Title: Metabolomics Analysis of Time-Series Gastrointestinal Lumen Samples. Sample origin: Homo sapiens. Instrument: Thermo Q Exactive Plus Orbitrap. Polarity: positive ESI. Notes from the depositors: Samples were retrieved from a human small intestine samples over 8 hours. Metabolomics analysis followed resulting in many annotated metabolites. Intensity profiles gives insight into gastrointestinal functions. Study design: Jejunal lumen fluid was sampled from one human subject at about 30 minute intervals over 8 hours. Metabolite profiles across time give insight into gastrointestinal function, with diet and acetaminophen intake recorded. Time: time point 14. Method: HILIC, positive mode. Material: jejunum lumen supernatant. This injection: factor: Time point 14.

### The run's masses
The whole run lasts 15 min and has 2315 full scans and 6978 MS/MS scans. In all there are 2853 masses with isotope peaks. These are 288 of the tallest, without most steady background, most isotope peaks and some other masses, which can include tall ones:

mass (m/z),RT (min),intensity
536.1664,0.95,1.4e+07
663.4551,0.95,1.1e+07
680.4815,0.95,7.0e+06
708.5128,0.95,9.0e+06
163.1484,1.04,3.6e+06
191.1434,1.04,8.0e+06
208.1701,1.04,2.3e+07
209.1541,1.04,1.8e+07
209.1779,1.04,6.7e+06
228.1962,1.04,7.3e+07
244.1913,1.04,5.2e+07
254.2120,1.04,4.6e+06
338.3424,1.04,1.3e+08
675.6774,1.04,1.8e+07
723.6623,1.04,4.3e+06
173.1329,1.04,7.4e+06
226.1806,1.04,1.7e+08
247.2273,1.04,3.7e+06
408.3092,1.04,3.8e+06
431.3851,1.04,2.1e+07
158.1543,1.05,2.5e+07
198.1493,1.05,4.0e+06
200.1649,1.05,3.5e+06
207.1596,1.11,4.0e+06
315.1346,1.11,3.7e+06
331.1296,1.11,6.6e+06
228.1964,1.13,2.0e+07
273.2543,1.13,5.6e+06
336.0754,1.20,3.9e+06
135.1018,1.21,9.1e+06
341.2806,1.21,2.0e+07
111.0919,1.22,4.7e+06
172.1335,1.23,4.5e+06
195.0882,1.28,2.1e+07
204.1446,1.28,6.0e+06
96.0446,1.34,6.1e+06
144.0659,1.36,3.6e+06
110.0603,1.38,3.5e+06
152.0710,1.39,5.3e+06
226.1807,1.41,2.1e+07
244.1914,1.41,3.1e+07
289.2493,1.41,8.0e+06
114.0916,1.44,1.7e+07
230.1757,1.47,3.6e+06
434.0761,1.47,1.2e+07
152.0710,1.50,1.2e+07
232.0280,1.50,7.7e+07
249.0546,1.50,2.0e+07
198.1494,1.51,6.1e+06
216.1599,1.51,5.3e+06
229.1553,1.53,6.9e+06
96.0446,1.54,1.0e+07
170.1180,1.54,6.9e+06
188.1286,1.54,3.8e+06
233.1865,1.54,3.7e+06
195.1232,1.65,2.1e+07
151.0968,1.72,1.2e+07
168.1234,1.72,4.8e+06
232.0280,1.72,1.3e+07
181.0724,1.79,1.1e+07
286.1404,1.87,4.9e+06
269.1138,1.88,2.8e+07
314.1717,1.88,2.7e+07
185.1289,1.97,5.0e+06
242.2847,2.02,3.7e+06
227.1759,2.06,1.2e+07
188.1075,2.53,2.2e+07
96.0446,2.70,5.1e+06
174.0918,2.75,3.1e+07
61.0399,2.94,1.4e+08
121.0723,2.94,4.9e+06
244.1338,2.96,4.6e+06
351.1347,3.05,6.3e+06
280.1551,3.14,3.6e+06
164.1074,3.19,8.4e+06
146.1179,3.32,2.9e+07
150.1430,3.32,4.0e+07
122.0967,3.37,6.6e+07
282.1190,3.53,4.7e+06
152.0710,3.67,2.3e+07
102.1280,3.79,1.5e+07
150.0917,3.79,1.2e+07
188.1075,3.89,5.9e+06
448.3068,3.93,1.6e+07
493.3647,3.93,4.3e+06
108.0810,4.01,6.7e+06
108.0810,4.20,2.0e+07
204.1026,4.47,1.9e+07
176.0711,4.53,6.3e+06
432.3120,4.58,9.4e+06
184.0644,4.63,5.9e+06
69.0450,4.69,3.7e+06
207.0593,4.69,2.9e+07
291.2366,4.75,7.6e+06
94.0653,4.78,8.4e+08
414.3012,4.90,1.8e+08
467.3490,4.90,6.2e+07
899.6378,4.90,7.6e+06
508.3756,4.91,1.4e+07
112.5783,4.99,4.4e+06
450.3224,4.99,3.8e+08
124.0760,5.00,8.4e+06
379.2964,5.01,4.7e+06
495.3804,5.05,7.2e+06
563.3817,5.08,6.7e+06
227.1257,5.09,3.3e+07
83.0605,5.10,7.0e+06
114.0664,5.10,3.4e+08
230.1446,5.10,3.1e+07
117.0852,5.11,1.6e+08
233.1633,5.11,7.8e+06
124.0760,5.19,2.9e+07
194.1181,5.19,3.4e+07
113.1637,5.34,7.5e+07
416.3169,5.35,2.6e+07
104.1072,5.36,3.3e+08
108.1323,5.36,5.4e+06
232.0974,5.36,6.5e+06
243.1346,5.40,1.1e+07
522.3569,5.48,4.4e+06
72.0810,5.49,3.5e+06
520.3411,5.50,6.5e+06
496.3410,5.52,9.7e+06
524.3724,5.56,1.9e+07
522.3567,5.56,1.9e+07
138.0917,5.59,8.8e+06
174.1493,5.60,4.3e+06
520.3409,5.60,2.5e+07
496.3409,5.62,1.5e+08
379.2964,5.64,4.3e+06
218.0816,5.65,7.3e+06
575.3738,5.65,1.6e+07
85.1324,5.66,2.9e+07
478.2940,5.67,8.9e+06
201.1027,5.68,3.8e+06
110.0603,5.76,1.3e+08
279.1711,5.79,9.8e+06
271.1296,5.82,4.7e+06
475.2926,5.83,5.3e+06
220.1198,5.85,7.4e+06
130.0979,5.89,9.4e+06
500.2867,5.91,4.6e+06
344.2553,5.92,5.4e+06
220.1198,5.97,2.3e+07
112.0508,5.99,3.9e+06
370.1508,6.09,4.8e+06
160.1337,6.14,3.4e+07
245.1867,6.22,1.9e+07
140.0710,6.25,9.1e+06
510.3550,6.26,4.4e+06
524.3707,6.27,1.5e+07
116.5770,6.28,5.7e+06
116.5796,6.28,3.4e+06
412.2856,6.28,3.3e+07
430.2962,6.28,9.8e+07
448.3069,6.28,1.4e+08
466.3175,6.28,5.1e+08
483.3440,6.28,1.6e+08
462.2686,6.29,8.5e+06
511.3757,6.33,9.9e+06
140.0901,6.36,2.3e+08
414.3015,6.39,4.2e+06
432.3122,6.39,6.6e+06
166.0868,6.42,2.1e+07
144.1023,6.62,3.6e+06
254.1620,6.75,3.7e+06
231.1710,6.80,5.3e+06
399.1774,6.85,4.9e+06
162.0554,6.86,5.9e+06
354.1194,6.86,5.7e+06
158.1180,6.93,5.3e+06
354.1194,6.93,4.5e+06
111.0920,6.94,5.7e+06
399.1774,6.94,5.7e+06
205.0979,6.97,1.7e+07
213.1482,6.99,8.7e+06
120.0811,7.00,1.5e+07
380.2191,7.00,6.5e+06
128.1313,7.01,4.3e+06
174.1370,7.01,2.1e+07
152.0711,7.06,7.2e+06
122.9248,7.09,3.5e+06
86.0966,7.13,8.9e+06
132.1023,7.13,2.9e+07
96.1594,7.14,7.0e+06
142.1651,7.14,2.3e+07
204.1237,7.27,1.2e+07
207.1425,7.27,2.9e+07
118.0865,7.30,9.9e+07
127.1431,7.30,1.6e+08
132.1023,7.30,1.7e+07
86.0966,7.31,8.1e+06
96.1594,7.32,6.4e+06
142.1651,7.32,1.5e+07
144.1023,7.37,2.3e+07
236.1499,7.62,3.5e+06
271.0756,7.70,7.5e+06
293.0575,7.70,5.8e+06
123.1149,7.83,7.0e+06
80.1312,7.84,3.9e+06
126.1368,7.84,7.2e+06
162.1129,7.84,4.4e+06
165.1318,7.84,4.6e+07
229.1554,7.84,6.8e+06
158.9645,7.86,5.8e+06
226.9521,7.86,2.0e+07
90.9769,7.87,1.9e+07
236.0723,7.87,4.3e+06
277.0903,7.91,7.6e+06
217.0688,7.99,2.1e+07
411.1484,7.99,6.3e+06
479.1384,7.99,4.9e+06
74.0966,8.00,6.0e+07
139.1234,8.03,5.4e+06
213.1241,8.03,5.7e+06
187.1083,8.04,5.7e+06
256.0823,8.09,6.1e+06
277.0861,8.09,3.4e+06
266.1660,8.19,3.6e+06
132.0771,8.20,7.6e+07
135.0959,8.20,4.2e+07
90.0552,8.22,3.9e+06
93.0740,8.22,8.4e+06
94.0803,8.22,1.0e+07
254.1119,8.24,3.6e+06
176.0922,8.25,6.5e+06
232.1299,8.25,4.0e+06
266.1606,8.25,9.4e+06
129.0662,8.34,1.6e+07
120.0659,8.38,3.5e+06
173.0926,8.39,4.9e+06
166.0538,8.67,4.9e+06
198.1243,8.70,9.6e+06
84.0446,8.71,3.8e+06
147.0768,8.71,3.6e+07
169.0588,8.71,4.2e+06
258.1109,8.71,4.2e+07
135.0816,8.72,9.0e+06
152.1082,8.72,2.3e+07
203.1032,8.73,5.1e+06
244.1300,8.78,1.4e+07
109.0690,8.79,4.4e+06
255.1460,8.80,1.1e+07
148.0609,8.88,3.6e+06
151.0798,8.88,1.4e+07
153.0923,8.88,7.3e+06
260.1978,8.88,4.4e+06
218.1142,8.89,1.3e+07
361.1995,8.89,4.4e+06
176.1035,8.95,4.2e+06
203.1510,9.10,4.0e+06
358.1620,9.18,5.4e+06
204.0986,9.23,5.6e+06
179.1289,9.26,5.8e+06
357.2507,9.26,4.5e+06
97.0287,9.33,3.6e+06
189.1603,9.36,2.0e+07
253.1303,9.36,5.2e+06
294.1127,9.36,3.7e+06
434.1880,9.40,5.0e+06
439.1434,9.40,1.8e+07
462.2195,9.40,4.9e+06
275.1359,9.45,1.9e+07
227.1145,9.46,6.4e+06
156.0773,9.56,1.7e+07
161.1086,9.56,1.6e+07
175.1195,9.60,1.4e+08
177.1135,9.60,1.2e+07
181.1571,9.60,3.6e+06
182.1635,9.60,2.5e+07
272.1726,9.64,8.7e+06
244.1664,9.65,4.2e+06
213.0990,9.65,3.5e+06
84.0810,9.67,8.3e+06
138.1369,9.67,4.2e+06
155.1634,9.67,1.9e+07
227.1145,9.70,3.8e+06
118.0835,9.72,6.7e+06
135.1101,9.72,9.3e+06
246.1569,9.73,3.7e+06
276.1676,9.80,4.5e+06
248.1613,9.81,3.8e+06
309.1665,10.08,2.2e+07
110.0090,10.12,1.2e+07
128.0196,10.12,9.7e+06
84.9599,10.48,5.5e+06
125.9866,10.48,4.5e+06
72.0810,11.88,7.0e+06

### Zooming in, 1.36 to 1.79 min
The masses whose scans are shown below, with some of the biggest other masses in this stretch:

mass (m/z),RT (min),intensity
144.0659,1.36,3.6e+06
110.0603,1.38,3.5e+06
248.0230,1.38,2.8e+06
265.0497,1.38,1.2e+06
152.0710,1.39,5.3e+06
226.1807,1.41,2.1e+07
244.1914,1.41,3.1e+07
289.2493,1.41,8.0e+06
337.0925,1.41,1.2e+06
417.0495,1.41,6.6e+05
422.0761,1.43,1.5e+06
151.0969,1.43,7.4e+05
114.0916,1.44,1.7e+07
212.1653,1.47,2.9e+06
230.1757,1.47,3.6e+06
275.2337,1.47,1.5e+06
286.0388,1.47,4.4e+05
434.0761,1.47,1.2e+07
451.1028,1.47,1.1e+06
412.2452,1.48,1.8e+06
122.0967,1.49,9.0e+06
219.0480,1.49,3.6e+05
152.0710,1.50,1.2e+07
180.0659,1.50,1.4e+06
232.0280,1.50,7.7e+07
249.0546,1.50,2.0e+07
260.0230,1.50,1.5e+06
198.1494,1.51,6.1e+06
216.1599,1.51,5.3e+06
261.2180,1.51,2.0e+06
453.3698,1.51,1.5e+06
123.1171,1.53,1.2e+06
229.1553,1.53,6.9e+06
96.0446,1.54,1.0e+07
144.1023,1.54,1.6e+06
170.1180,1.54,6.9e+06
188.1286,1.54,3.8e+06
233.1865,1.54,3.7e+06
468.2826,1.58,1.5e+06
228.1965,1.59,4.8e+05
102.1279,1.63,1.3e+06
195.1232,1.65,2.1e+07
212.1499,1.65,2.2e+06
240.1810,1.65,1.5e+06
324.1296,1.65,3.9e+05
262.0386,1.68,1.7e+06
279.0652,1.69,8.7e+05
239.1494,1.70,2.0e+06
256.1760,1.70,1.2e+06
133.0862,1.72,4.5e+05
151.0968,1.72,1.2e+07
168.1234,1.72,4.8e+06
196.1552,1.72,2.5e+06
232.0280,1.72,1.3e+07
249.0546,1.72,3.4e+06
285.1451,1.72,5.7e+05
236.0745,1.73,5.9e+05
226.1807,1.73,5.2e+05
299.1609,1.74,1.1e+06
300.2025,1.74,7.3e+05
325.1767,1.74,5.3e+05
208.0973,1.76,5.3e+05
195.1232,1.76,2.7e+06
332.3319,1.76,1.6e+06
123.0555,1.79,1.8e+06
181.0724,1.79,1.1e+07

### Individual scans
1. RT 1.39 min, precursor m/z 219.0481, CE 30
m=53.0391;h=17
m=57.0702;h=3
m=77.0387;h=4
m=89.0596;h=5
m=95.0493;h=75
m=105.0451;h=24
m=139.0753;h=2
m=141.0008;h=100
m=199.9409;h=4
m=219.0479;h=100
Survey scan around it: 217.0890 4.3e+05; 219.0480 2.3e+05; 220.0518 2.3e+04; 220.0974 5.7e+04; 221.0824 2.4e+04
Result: Likely formula C12H10O2S ([M+H]+, ion C12H11O2S+). Class: Benzene and substituted derivatives.
Annotated peaks:
  219.0479 C12H11O2S+ (precursor)
  141.0008 C6H5O2S+ (C6H6 lost)
  95.0493 C6H7O+ (C6H4OS lost)
  53.0391 C4H5+ (C8H6O2S lost)
Structure candidates for C12H10O2S [M+H]+, most likely first:
  0.45 Diphenylsulfone, O=S(=O)(c1ccccc1)c1ccccc1
  0.55 other

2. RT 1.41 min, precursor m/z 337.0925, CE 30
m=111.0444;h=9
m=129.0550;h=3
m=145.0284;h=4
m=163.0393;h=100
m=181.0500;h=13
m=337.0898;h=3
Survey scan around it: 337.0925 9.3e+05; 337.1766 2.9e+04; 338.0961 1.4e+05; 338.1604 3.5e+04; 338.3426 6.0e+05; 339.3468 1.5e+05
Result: Ion formula C16H17O8+; adduct and structure open.
Annotated peaks:
  337.0898 C16H17O8+ (precursor)
  181.0500 C9H9O4+ (C7H8O4 lost)
  163.0393 C9H7O3+ (C7H10O5 lost)
  145.0284 C9H5O2+ (C7H12O6 lost)
  111.0444 C6H7O2+

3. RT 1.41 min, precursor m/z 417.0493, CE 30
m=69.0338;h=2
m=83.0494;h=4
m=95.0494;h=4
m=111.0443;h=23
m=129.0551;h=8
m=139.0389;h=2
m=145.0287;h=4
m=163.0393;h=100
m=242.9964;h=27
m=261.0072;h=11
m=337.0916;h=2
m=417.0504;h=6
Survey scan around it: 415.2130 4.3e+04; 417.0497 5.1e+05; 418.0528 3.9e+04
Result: Ion formula C16H17O11S+; adduct and structure open.
Annotated peaks:
  417.0504 C16H17O11S+ (precursor)
  261.0072 C9H9O7S+ (C7H8O4 lost)
  242.9964 C9H7O6S+ (C7H10O5 lost)
  163.0393 C9H7O3+
  129.0551 C6H9O3+
  111.0443 C6H7O2+
  95.0494 C6H7O+

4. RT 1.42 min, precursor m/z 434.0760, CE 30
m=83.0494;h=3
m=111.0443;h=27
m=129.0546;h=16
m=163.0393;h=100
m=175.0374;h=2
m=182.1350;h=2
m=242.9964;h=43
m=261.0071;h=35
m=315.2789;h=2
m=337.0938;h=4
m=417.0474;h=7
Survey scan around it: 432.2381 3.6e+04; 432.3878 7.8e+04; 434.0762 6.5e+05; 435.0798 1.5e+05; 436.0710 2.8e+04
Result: Likely formula C16H16O11S ([M+NH4]+, ion C16H20NO11S+). Class: Cinnamic acids and derivatives.
Annotated peaks:
  337.0938 C16H17O8+ (H3NO3S lost)
  261.0071 C9H9O7S+ (C7H11NO4 lost)
  242.9964 C9H7O6S+ (C7H13NO5 lost)
  163.0393 C9H7O3+
  129.0546 C6H9O3+
  111.0443 C6H7O2+

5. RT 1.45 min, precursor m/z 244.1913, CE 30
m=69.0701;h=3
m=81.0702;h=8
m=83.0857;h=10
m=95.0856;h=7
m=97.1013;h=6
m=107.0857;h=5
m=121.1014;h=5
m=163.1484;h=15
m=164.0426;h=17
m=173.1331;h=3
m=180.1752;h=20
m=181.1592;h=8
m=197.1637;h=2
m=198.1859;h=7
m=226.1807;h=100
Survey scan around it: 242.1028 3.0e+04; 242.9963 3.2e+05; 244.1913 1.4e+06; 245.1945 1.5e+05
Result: Likely formula C13H25NO3 ([M+H]+, ion C13H26NO3+). Class: Fatty Acyls.
Annotated peaks:
  226.1807 C13H24NO2+ (H2O lost)
  198.1859 C12H24NO+ (CH2O2 lost)
  181.1592 C12H21O+ (CH5NO2 lost)
  180.1752 C12H22N+ (CH2O2 + H2O lost)
  163.1484 C12H19+
  121.1014 C9H13+
  107.0857 C8H11+
  97.1013 C7H13+ (C6H13NO3 lost)
  95.0856 C7H11+ (C6H15NO3 lost)
  83.0857 C6H11+ (C7H15NO3 lost)
  81.0702 C6H9+ (C7H17NO3 lost)
Structure candidates for C13H25NO3 [M+H]+, most likely first:
  0.21 13-amino-13-oxotridecanoic acid, NC(=O)CCCCCCCCCCCC(=O)O (in silico)
  0.79 other

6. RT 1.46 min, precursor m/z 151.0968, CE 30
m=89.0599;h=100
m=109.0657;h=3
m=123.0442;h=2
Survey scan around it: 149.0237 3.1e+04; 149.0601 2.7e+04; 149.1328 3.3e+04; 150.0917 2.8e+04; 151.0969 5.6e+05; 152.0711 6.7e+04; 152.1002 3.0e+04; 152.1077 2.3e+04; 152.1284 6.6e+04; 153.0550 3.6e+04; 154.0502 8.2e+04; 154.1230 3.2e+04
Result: Likely formula C6H14O4 ([M+H]+, ion C6H15O4+).
Annotated peaks:
  89.0599 C4H9O2+ (C2H6O2 lost)
Structure candidates for C6H14O4 [M+H]+, most likely first:
  0.46 Triethylene glycol, OCCOCCOCCO
  0.54 other

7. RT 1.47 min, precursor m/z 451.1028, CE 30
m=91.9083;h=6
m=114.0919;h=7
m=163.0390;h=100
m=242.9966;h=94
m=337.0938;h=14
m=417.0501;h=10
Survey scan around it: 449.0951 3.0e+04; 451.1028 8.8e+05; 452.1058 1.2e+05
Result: Ion formula C16H23N2O11S+; adduct and structure open. Another ion of the same compound would help confirm this.
Annotated peaks:
  242.9966 C9H7O6S+
  163.0390 C9H7O3+
  114.0919 C6H12NO+

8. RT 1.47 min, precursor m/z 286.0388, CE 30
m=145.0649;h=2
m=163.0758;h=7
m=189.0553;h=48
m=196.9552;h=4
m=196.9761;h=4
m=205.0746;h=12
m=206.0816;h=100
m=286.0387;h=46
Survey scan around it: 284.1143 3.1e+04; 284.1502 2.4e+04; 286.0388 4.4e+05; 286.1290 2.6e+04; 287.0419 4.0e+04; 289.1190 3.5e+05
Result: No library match. Ranked ion formulas (unconfirmed): C11H12NO6S+, score 0.88. The first would be C11H11NO6S as [M+H]+. Under C11H12NO6S+: fragment formulas: 206.0816 C11H12NO3+, 189.0553 C11H9O3+, 163.0758 C10H11O2+. Mass differences fit SO3 to 206.0816.

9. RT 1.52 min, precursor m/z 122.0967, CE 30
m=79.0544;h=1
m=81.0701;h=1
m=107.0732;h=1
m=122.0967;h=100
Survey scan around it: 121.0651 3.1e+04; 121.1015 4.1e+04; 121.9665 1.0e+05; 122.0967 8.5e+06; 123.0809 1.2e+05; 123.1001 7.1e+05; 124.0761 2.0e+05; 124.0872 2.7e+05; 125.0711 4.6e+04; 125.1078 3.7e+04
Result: Ion formula C8H12N+; adduct and structure open.
Annotated peaks:
  122.0967 C8H12N+ (precursor)
  107.0732 C7H9N+•
  81.0701 C6H9+ (C2H3N lost)
  79.0544 C6H7+ (C2H5N lost)

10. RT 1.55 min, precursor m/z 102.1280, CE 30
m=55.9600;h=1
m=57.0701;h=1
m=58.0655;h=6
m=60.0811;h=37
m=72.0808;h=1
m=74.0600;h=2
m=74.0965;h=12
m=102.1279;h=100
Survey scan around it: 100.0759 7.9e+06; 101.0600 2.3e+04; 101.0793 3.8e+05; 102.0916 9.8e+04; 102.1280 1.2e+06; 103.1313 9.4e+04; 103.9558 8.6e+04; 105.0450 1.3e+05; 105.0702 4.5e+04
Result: Ion formula C6H16N+; adduct and structure open. Class: Organonitrogen compounds.
Annotated peaks:
  102.1279 C6H16N+ (precursor)
  74.0965 C4H12N+ (C2H4 lost)
  60.0811 C3H10N+ (C3H6 lost)
  58.0655 C3H8N+ (C3H8 lost)

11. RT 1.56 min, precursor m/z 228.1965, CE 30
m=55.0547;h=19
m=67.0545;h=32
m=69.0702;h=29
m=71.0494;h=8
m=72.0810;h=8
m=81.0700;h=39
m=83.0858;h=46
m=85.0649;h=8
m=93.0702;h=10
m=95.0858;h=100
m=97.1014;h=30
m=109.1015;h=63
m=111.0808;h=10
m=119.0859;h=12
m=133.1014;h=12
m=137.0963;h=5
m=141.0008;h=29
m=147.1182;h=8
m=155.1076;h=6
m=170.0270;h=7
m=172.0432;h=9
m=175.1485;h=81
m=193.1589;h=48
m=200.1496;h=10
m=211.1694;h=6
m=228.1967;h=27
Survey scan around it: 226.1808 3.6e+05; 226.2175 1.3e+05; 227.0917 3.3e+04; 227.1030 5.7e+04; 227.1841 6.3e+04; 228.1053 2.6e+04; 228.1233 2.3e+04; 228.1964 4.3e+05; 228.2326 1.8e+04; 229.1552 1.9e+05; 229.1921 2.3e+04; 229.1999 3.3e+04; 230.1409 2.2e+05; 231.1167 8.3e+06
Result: Ion formula C13H26NO2+; adduct and structure open.
Annotated peaks:
  228.1967 C13H26NO2+ (precursor)
  211.1694 C13H23O2+ (NH3 lost)
  193.1589 C13H21O+ (H2O + NH3 lost)
  175.1485 C13H19+ (2 H2O + NH3 lost)
  155.1076 C9H15O2+ (C4H11N lost)
  147.1182 C11H15+
  133.1014 C10H13+
  119.0859 C9H11+
  111.0808 C7H11O+ (C6H15NO lost)
  109.1015 C8H13+ (C5H13NO2 lost)
  97.1014 C7H13+ (C6H13NO2 lost)
  95.0858 C7H11+ (C6H15NO2 lost)
  93.0702 C7H9+
  85.0649 C5H9O+ (C8H17NO lost)
  83.0858 C6H11+ (C7H15NO2 lost)
  81.0700 C6H9+ (C7H17NO2 lost)
  72.0810 C4H10N+ (C9H16O2 lost)
  71.0494 C4H7O+ (C9H19NO lost)
  69.0702 C5H9+ (C8H17NO2 lost)
  67.0545 C5H7+ (C8H19NO2 lost)
  55.0547 C4H7+ (C9H19NO2 lost)

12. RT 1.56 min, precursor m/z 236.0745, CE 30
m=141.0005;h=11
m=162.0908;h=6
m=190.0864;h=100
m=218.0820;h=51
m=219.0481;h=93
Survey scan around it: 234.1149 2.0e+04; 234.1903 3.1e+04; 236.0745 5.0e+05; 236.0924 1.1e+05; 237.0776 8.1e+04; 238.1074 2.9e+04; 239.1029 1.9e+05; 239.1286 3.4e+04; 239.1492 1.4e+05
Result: Ion formula C12H14NO2S+; adduct and structure open.
Annotated peaks:
  219.0481 C12H11O2S+ (NH3 lost)
  190.0864 C11H12NO2+ (CH2S lost)
  162.0908 C10H12NO+ (C2H2OS lost)
  141.0005 C6H5O2S+ (C6H9N lost)

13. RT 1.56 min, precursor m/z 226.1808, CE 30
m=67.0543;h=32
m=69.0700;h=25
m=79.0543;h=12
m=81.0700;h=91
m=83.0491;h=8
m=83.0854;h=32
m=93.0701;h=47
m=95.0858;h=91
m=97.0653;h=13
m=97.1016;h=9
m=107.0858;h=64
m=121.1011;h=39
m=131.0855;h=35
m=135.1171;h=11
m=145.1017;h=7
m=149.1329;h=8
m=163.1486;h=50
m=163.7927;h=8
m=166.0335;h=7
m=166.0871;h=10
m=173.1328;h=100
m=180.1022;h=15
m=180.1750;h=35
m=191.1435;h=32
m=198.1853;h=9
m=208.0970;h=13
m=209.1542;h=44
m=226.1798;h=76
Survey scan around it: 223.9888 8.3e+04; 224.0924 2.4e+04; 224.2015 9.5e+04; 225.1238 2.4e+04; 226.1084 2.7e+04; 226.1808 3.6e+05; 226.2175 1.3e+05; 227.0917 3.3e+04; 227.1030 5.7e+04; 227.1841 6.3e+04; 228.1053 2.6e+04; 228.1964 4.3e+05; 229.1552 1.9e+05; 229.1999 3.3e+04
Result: Ion formula C13H24NO2+; adduct and structure open.
Annotated peaks:
  226.1798 C13H24NO2+ (precursor)
  209.1542 C13H21O2+ (NH3 lost)
  198.1853 C12H24NO+ (CO lost)
  191.1435 C13H19O+ (H2O + NH3 lost)
  180.1750 C12H22N+ (CH2O2 lost)
  173.1328 C13H17+ (2 H2O + NH3 lost)
  163.1486 C12H19+ (CH5NO2 lost)
  149.1329 C11H17+ (C2H7NO2 lost)
  145.1017 C11H13+
  135.1171 C10H15+ (C3H9NO2 lost)
  131.0855 C10H11+
  121.1011 C9H13+ (C4H11NO2 lost)
  107.0858 C8H11+ (C5H13NO2 lost)
  97.1016 C7H13+ (C6H11NO2 lost)
  97.0653 C6H9O+ (C7H15NO lost)
  95.0858 C7H11+ (C6H13NO2 lost)
  93.0701 C7H9+ (C6H15NO2 lost)
  83.0854 C6H11+ (C7H13NO2 lost)
  83.0491 C5H7O+ (C8H17NO lost)
  81.0700 C6H9+ (C7H15NO2 lost)
  79.0543 C6H7+ (C7H17NO2 lost)
  69.0700 C5H9+ (C8H15NO2 lost)
  67.0543 C5H7+ (C8H17NO2 lost)

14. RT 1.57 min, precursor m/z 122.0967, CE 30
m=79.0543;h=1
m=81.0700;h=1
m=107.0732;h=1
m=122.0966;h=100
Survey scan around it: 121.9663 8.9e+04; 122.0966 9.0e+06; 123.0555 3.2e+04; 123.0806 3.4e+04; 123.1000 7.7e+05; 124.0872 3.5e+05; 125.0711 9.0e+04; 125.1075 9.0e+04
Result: Ion formula C8H12N+; adduct and structure open.
Annotated peaks:
  122.0966 C8H12N+ (precursor)
  107.0732 C7H9N+•
  81.0700 C6H9+ (C2H3N lost)
  79.0543 C6H7+ (C2H5N lost)

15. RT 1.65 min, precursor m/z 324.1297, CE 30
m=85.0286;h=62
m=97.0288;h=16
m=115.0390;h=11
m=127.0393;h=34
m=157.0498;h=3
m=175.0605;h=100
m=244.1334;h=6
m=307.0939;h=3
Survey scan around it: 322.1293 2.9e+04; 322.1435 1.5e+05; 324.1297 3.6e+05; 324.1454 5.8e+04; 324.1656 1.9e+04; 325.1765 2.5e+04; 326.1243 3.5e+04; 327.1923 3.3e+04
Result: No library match. Formula: undetermined. By mass alone: 127.0393 C6H7O3+, 115.0390 C5H7O3+, 97.0288 C5H5O2+, 85.0286 C4H5O2+.

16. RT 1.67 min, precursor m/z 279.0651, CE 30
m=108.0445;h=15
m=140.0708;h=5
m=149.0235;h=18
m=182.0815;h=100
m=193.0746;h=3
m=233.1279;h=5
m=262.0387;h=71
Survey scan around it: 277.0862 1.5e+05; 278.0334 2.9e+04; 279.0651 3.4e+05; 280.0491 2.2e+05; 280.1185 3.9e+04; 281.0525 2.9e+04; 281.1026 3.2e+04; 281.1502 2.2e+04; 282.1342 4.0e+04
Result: Likely formula C9H11NO6S ([M+NH4]+, ion C9H15N2O6S+). Class: Organic sulfuric acids and derivatives.
Annotated peaks:
  262.0387 C9H12NO6S+ (NH3 lost)
  182.0815 C9H12NO3+ (H3NO3S lost)
  149.0235 C8H5O3+
  140.0708 C7H10NO2+ (C2H5NO4S lost)
  108.0445 C6H6NO+ (C3H9NO5S lost)
Structure candidates for C9H11NO6S [M+NH4]+, most likely first:
  0.21 (4-acetamido-2-methoxyphenyl) hydrogen sulfate, COc1cc(NC(C)=O)ccc1OS(=O)(=O)O
  0.09 COc1ccc(NC(C)=O)cc1OS(=O)(=O)O (in silico)
  0.04 2-methoxyacetaminophen sulfate, COc1cc(OS(=O)(=O)O)ccc1NC(C)=O
  0.66 other

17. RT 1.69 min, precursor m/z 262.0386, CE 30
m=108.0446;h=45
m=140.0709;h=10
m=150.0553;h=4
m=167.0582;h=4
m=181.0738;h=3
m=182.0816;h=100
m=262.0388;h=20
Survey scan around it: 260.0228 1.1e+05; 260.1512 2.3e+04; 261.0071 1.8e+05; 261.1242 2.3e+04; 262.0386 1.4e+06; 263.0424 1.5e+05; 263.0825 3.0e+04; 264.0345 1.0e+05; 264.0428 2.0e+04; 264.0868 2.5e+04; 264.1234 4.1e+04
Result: Appears at about the same time as scan 16, and together they fit one molecule, C9H11NO6S, as [M+NH4]+ there and [M+H]+ here. The ion is then C9H12NO6S+.
Annotated peaks:
  262.0388 C9H12NO6S+ (precursor)
  182.0816 C9H12NO3+ (SO3 lost)
  150.0553 C8H8NO2+ (CH4O4S lost)
  140.0709 C7H10NO2+ (C2H2O4S lost)
  108.0446 C6H6NO+ (C3H6O5S lost)

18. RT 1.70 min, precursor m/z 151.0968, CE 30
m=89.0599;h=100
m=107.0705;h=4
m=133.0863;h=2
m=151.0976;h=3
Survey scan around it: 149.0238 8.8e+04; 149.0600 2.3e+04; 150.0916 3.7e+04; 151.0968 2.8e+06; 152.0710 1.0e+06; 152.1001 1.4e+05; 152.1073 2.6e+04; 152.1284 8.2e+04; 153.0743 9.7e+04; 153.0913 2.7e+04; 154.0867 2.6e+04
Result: Likely Triethylene glycol, OCCOCCOCCO (C6H14O4, [M+H]+). Class: Organooxygen compounds.
Annotated peaks:
  151.0976 C6H15O4+ (precursor)
  107.0705 C4H11O3+ (C2H4O lost)
  89.0599 C4H9O2+ (C2H6O2 lost)
Structure candidates for C6H14O4 [M+H]+, most likely first:
  0.81 Triethylene glycol, OCCOCCOCCO
  0.19 other

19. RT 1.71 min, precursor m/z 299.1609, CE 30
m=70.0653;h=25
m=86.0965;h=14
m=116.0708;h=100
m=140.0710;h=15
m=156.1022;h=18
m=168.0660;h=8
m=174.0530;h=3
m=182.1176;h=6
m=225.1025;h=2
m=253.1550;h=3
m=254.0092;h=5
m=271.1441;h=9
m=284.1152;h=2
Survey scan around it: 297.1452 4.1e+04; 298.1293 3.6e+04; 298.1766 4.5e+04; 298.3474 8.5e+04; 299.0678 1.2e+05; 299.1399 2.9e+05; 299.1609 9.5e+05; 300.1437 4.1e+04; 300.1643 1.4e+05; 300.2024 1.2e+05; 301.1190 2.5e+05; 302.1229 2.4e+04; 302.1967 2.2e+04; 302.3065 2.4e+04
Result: Likely formula C14H22N2O5 ([M+H]+, ion C14H23N2O5+). Class: Carboxylic acids and derivatives.
Annotated peaks:
  182.1176 C10H16NO2+ (C4H7NO3 lost)
  168.0660 C8H10NO3+ (C6H13NO2 lost)
  156.1022 C8H14NO2+ (C6H9NO3 lost)
  140.0710 C7H10NO2+ (C7H13NO3 lost)
  116.0708 C5H10NO2+ (C9H13NO3 lost)
  86.0965 C5H12N+
  70.0653 C4H8N+
Structure candidates for C14H22N2O5 [M+H]+, most likely first:
  0.12 CCC(C)C(NC(=O)C1CO1)C(=O)N1CCCC1C(=O)O
  0.08 CCC(C)C(NC(=O)C(C)=O)C(=O)N1CCCC1C(=O)O (in silico)
  0.80 other

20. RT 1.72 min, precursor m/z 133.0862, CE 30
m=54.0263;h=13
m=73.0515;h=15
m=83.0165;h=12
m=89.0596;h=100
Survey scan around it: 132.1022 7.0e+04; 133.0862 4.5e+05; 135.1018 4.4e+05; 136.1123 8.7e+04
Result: Comes out with scan 18, and the two masses fit one molecule, C6H14O4, as [M+H]+ there and [M+H-H2O]+ here. That would make the ion C6H13O3+.
Annotated peaks:
  89.0596 C4H9O2+ (C2H4O lost)

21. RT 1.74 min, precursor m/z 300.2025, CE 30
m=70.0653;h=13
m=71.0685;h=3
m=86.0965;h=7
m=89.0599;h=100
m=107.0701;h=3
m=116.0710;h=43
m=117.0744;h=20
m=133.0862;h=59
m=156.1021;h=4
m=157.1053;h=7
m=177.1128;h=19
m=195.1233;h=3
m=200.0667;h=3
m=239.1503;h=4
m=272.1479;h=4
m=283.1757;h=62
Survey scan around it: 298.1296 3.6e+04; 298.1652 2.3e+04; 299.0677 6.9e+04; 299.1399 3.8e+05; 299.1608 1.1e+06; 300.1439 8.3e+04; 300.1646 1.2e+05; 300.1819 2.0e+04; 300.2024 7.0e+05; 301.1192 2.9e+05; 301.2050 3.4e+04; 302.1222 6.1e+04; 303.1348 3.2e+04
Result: Ion formula C12H30NO7+; adduct and structure open. Class: Organooxygen compounds.
Annotated peaks:
  283.1757 C12H27O7+ (NH3 lost)
  133.0862 C6H13O3+
  89.0599 C4H9O2+

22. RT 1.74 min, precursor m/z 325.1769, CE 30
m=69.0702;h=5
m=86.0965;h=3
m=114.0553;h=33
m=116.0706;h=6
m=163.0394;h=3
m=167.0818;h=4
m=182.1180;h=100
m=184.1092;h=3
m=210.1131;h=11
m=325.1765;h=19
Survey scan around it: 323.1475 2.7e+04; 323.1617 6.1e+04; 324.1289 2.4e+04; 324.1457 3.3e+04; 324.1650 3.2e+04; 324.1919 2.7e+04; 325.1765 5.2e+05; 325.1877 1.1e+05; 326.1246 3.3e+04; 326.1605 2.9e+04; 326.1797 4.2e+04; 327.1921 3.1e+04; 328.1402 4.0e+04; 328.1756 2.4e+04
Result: Formula only (level 4): C16H24N2O5, [M+H]+.
Annotated peaks:
  325.1765 C16H25N2O5+ (precursor)
  210.1131 C11H16NO3+ (C5H9NO2 lost)
  182.1180 C10H16NO2+ (C6H9NO3 lost)
  116.0706 C5H10NO2+
  114.0553 C5H8NO2+
  69.0702 C5H9+

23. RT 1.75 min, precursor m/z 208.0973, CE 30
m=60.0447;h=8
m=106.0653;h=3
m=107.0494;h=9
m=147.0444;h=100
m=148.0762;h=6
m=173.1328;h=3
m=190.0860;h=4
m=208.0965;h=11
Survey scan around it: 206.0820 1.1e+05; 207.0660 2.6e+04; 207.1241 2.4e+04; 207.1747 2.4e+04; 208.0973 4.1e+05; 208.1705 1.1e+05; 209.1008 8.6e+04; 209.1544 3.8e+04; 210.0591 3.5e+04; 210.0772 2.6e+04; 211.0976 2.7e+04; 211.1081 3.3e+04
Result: Ion formula C11H14NO3+; adduct and structure open.
Annotated peaks:
  208.0965 C11H14NO3+ (precursor)
  190.0860 C11H12NO2+ (H2O lost)
  148.0762 C9H10NO+ (C2H4O2 lost)
  147.0444 C9H7O2+ (C2H7NO lost)
  107.0494 C7H7O+ (C4H7NO2 lost)
  60.0447 C2H6NO+ (C9H8O2 lost)

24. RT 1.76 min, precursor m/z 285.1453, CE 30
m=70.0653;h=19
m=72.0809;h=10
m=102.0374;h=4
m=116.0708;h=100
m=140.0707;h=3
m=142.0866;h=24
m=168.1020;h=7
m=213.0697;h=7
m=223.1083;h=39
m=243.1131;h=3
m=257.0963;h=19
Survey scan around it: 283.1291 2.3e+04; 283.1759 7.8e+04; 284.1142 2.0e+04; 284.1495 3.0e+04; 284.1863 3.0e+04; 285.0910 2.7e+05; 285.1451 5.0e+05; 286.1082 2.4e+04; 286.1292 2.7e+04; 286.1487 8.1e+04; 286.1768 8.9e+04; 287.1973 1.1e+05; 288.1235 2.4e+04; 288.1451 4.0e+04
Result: Likely formula C13H20N2O5 ([M+H]+, ion C13H21N2O5+). Class: Carboxylic acids and derivatives.
Annotated peaks:
  223.1083 C11H15N2O3+ (C2H6O2 lost)
  168.1020 C9H14NO2+ (C4H7NO3 lost)
  142.0866 C7H12NO2+ (C6H9NO3 lost)
  116.0708 C5H10NO2+ (C8H11NO3 lost)
  72.0809 C4H10N+
  70.0653 C4H8N+
Structure candidates for C13H20N2O5 [M+H]+, most likely first:
  0.14 CC(=O)C(=O)NC(C(=O)N1CCCC1C(=O)O)C(C)C (in silico)
  0.05 CC1CC(NC(C)C(=O)N2CCCC2C(=O)O)C(=O)O1
  0.81 other

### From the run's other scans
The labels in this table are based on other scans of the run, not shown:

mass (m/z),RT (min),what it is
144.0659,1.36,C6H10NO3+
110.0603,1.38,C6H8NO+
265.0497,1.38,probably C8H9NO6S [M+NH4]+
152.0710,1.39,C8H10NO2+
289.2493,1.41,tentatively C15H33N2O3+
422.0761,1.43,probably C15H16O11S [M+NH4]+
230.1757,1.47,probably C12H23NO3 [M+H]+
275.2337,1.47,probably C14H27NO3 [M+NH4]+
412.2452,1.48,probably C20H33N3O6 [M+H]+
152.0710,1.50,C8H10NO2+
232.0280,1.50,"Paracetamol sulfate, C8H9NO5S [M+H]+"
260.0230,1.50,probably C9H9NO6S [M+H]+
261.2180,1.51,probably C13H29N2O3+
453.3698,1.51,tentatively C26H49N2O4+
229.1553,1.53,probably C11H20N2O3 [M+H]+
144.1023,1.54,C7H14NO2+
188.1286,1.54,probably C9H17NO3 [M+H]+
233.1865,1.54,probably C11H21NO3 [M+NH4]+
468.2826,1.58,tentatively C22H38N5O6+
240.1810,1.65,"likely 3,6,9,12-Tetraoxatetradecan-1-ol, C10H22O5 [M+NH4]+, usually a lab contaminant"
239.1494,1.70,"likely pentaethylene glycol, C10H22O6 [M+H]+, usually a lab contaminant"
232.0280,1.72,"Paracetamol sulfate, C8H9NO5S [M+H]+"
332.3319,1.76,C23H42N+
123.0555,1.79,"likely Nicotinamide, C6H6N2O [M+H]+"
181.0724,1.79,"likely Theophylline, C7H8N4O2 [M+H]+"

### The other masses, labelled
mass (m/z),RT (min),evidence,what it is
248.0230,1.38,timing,probably [M+H]+ of the molecule that gives 265.0497 (C8H9NO6S)
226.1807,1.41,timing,probably [M+H-H2O]+ of the molecule that gives 244.1914 (C13H25NO3)
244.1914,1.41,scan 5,probably C13H25NO3 [M+H]+
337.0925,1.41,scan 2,C16H17O8+
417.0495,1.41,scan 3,C16H17O11S+
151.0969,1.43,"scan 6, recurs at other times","probably C6H14O4 [M+H]+ (perhaps background, or a peak's tail)"
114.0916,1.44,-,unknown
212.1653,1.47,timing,probably [M+H-H2O]+ of the molecule that gives 230.1757 (C12H23NO3)
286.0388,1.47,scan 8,unknown
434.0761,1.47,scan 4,probably C16H16O11S [M+NH4]+
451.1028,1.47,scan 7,probably C16H23N2O11S+
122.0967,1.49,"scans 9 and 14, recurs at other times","C8H12N+ (perhaps background, or a peak's tail)"
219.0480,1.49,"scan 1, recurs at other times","probably C12H10O2S [M+H]+ (perhaps background, or a peak's tail)"
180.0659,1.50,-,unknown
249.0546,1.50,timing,probably [M+NH4]+ of the molecule that gives 232.0280 (Paracetamol sulfate)
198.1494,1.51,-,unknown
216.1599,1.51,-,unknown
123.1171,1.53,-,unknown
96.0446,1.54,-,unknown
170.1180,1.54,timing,probably [M+H-H2O]+ of the molecule that gives 188.1286 (C9H17NO3)
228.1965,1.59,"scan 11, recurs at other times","C13H26NO2+ (perhaps background, or a peak's tail)"
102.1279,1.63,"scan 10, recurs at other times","C6H16N+ (perhaps background, or a peak's tail)"
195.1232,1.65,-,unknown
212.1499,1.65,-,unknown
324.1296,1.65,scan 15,unknown
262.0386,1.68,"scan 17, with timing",probably [M+H]+ of the molecule that gives 279.0652 (C9H11NO6S)
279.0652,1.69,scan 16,probably C9H11NO6S [M+NH4]+
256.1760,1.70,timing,"probably [M+NH4]+ of the molecule that gives 239.1494 (likely pentaethylene glycol), usually a lab contaminant"
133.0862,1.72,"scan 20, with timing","probably [M+H-H2O]+ of the molecule that gives 151.0968 (likely Triethylene glycol), usually a lab contaminant"
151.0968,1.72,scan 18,"likely Triethylene glycol, C6H14O4 [M+H]+, usually a lab contaminant"
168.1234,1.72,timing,"probably [M+NH4]+ of the molecule that gives 151.0968 (likely Triethylene glycol), usually a lab contaminant"
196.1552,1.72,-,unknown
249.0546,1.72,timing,probably [M+NH4]+ of the molecule that gives 232.0280 (Paracetamol sulfate)
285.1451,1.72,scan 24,probably C13H20N2O5 [M+H]+
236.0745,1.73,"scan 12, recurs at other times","C12H14NO2S+ (perhaps background, or a peak's tail)"
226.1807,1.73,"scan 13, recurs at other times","C13H24NO2+ (perhaps background, or a peak's tail)"
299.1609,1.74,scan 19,probably C14H22N2O5 [M+H]+
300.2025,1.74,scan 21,C12H30NO7+
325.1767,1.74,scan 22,probably C16H24N2O5 [M+H]+
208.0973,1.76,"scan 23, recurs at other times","C11H14NO3+ (perhaps background, or a peak's tail)"
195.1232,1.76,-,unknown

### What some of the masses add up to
- At 1.38 min, 2 masses probably come from one molecule, C8H9NO6S: 265.0497 [M+NH4]+ and 248.0230 [M+H]+.
- At 1.41 min, 2 masses probably come from one molecule, C13H25NO3: 244.1914 [M+H]+ and 226.1807 [M+H-H2O]+.
- At 1.47 min, 2 masses probably come from one molecule, C12H23NO3: 230.1757 [M+H]+ and 212.1653 [M+H-H2O]+.
- At 1.50 min, 2 masses probably come from one molecule, Paracetamol sulfate (C8H9NO5S): 232.0280 [M+H]+ and 249.0546 [M+NH4]+.
- At 1.54 min, 2 masses probably come from one molecule, C9H17NO3: 188.1286 [M+H]+ and 170.1180 [M+H-H2O]+.
- At 1.69 min, 2 masses probably come from one molecule, C9H11NO6S: 279.0652 [M+NH4]+ and 262.0386 [M+H]+.
- At 1.70 min, 2 masses probably come from one molecule, likely pentaethylene glycol (C10H22O6), usually a lab contaminant: 239.1494 [M+H]+ and 256.1760 [M+NH4]+.
- At 1.72 min, 3 masses probably come from one molecule, likely Triethylene glycol (C6H14O4), usually a lab contaminant: 151.0968 [M+H]+, 168.1234 [M+NH4]+ and 133.0862 [M+H-H2O]+.
- At 1.72 min, 2 masses probably come from one molecule, Paracetamol sulfate (C8H9NO5S): 232.0280 [M+H]+ and 249.0546 [M+NH4]+.